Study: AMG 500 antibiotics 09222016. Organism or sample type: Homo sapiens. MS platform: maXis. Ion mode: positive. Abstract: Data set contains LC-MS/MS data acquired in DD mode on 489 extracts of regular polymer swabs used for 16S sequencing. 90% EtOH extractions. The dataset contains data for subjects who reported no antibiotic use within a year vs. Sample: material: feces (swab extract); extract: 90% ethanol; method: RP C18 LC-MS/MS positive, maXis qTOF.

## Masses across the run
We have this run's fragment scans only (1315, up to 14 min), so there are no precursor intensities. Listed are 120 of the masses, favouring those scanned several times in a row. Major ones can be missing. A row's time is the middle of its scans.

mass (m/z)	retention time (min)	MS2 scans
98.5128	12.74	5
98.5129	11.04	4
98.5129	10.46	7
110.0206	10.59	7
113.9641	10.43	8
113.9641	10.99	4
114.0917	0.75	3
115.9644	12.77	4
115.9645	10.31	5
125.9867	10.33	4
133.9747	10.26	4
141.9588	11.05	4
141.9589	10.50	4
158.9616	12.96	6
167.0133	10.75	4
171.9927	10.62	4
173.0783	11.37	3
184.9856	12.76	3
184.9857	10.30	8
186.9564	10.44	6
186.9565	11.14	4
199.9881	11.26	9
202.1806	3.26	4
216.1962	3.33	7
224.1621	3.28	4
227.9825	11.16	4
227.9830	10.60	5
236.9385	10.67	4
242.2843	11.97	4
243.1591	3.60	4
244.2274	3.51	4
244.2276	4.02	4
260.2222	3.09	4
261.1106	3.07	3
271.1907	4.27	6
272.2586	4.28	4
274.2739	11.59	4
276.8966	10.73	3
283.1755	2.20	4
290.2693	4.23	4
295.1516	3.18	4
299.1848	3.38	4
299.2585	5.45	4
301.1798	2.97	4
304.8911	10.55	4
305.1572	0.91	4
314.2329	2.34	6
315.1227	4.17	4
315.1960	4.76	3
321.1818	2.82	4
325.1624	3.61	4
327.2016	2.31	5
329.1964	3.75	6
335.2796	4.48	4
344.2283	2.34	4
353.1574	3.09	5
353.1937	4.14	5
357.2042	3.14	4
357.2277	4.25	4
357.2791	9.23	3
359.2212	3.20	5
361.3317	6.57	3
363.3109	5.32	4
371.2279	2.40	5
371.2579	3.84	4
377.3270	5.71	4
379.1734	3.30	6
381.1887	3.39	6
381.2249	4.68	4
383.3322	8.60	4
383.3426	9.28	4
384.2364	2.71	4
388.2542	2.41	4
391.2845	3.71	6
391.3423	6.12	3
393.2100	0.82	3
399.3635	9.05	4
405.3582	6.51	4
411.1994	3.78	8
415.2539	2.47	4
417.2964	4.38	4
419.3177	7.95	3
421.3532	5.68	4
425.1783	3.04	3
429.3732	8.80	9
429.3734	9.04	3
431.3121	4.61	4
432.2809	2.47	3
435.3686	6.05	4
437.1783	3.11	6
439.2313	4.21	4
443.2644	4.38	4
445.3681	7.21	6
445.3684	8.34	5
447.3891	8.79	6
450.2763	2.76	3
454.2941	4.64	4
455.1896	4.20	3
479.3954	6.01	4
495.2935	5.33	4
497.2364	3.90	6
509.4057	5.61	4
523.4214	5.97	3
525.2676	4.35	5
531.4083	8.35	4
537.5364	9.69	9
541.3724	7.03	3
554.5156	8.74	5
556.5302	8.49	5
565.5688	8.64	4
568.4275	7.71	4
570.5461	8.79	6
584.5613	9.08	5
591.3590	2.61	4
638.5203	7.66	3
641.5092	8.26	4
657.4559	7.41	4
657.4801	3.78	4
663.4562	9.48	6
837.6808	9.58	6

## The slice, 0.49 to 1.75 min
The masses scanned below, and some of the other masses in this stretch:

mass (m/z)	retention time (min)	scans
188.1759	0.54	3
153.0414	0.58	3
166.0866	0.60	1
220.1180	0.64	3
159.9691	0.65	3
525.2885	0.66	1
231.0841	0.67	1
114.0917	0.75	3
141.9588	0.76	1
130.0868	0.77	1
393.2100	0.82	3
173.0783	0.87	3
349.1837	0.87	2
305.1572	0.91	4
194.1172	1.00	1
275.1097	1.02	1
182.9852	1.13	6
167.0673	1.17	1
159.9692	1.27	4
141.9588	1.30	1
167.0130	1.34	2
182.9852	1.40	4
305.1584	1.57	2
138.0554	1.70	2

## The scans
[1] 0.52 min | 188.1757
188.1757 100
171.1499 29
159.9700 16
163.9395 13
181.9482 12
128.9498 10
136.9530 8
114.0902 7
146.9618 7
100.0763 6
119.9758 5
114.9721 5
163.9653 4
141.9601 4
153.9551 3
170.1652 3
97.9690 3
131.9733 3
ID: Ion C9H22N3O+, likely [M+H]+ of C9H21N3O; structure open.

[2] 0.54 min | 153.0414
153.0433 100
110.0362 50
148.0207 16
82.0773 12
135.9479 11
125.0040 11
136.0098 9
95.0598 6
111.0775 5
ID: Mass differences fit HNCO to 110.0362.

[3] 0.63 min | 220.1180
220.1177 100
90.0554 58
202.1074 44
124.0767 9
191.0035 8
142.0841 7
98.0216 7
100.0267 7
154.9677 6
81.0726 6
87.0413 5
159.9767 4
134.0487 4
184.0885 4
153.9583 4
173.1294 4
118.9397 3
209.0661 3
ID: [M+H]+ of C9H17NO5; a weak lead is pantothenic acid, CC(C)(CO)C(O)C(=O)NCCC(=O)O or something close to it.
Structure candidates for C9H17NO5 [M+H]+, most likely first:
- pantothenic acid, CC(C)(CO)C(O)C(=O)NCCC(=O)O (0.43)
- 2-[(2,4-dihydroxy-3,3-dimethylbutanoyl)amino]propanoic acid, CC(NC(=O)C(O)C(C)(C)CO)C(=O)O (0.03)
- not listed (0.54)
Assigned peaks:
- 220.1177: C9H18NO5+ precursor
- 202.1074: C9H16NO4+
- 124.0767: C7H10NO+
- 90.0554: C3H8NO2+

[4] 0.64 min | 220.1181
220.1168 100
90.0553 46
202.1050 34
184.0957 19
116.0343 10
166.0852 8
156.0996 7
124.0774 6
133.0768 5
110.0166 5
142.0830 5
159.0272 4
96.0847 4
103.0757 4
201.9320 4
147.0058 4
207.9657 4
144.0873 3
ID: Composition C9H18NO5+; not identified further. A better scan would help confirm this.

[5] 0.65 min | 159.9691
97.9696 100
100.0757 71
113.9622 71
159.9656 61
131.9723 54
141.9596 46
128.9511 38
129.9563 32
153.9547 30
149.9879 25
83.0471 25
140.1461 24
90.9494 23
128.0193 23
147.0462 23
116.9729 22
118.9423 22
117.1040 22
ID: Ion formula probably C4H2NO4S+. The call may need more than this one scan.

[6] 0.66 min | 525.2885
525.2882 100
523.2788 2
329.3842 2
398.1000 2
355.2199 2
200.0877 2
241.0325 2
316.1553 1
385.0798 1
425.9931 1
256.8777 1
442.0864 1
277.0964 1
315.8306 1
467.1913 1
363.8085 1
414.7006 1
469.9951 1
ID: Ion formula probably C22H46NaO12+. A better scan would help confirm this.

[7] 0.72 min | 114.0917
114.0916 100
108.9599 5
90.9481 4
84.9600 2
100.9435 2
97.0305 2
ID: Ion formula probably C6H12NO+.

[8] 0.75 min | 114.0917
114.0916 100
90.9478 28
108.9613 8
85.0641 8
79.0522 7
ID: Ion formula probably C6H12NO+. A better scan would help confirm this.

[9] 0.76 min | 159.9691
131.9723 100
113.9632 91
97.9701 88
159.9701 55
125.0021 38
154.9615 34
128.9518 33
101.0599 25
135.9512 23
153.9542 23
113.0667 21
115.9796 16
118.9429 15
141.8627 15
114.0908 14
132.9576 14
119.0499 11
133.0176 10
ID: Ion formula probably C4H2NO4S+. A better scan would help confirm this.

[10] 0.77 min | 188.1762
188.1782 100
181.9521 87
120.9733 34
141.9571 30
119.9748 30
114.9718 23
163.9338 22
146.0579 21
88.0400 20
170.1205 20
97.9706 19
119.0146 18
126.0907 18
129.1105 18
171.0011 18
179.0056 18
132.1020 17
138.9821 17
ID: No confident match or formula.

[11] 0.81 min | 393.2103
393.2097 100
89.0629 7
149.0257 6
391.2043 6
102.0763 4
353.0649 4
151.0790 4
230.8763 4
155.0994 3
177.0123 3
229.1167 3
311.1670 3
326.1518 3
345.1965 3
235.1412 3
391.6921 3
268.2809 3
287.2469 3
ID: Ion formula probably C16H34NaO9+. This ion alone may not settle the call.

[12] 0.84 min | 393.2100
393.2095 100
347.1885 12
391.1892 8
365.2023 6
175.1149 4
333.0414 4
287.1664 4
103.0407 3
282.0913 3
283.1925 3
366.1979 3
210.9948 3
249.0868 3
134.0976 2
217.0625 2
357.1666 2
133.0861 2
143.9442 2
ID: Ion formula probably C16H34NaO9+. This ion alone may not settle the call.

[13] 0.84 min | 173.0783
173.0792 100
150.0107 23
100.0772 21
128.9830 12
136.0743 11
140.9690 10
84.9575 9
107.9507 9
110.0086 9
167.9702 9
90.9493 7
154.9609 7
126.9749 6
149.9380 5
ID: Ion formula probably C6H14NaO4+. This ion alone may not settle the call.

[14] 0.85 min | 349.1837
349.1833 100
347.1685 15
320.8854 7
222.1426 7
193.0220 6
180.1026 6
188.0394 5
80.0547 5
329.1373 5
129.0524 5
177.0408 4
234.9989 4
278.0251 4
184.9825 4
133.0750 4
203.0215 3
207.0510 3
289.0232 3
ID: Ion formula probably C14H30NaO8+. This ion alone may not settle the call.

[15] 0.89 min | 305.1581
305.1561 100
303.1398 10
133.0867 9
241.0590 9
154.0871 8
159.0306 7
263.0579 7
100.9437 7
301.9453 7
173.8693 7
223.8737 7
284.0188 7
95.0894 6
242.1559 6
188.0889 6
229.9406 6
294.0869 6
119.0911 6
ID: Ion formula probably C12H26NaO7+. This ion alone may not settle the call.

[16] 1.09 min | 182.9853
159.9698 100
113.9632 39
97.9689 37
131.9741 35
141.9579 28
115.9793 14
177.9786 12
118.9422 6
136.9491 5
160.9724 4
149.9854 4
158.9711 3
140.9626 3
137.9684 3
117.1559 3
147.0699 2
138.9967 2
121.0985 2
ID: Likely inorganic or metal-containing ion.

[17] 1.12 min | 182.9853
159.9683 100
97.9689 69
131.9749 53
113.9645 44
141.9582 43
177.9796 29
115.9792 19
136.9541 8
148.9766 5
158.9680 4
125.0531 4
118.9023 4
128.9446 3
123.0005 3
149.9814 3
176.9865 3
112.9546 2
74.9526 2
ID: Likely inorganic or metal-containing ion.

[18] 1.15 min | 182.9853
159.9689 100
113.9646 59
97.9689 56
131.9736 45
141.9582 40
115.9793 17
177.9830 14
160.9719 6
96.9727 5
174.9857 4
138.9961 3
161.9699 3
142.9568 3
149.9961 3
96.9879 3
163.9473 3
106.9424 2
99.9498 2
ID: Likely inorganic or metal-containing ion.

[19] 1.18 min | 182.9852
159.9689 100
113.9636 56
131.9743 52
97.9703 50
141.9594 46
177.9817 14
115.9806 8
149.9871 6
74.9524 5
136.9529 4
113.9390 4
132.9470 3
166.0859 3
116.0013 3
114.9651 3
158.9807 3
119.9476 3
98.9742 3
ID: Likely inorganic or metal-containing ion.

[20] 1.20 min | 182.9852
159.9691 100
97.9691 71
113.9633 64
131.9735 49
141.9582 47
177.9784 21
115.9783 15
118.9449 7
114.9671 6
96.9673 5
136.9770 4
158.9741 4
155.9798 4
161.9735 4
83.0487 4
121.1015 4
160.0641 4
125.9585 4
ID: Likely inorganic or metal-containing ion.

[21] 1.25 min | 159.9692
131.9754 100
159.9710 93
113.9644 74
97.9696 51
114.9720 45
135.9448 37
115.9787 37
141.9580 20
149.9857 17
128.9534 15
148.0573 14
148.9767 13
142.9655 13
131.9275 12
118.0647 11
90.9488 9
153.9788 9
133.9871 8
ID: Likely inorganic or metal-containing ion.

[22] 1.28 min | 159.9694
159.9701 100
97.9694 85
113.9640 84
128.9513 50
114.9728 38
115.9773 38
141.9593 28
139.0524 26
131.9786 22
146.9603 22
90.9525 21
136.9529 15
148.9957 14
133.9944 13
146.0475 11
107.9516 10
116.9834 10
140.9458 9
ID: Likely inorganic or metal-containing ion.

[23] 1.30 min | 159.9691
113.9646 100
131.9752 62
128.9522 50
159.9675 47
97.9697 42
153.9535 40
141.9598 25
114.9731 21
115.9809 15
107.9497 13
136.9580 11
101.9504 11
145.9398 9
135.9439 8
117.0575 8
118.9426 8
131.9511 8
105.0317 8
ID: Likely inorganic or metal-containing ion.

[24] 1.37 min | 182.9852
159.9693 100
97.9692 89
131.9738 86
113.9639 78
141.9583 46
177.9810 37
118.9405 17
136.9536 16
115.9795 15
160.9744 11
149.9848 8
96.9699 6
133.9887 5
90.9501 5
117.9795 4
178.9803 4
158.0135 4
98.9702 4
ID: Likely inorganic or metal-containing ion.

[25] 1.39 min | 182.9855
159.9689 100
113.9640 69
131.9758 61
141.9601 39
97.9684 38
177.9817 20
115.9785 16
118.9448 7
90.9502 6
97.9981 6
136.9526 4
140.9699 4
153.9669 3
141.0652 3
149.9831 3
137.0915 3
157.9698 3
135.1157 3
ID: Likely inorganic or metal-containing ion.

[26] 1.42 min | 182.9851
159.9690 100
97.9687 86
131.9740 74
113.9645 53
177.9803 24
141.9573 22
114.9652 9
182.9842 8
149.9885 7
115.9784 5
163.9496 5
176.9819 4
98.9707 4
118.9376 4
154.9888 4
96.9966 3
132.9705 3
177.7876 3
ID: Likely inorganic or metal-containing ion.

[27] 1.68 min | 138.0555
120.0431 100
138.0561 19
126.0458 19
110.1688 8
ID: Composition C7H8NO2+; not identified further. A better scan would help confirm this.

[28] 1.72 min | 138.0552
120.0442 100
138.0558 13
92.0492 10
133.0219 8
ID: Composition C7H8NO2+; not identified further.
Assigned peaks:
- 138.0558: C7H8NO2+ precursor
- 120.0442: C7H6NO+
- 92.0492: C6H6N+

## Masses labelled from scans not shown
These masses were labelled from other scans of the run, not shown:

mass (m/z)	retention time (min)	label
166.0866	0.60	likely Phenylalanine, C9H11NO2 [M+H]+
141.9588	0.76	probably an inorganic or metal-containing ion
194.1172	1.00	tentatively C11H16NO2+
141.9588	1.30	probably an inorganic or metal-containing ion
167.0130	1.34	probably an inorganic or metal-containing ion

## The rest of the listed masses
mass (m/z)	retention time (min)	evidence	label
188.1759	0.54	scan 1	probably C9H21N3O [M+H]+
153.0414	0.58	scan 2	unknown
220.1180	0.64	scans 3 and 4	tentatively pantothenic acid or an isomer, C9H17NO5 [M+H]+
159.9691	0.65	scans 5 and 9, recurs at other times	tentatively C4H2NO4S+ (perhaps background, or a peak's tail)
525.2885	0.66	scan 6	tentatively C22H46NaO12+
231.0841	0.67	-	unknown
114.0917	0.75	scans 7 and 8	tentatively C6H12NO+
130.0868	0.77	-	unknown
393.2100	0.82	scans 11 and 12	tentatively C16H34NaO9+
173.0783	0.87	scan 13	tentatively C6H14NaO4+
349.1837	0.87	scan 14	tentatively C14H30NaO8+
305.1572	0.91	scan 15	tentatively C12H26NaO7+
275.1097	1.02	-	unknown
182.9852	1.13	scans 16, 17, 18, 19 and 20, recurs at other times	probably an inorganic or metal-containing ion (perhaps background, or a peak's tail)
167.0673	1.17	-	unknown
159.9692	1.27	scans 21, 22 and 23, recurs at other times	probably an inorganic or metal-containing ion (perhaps background, or a peak's tail)
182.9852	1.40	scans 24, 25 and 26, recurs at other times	probably an inorganic or metal-containing ion (perhaps background, or a peak's tail)
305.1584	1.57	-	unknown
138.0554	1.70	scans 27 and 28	probably C7H8NO2+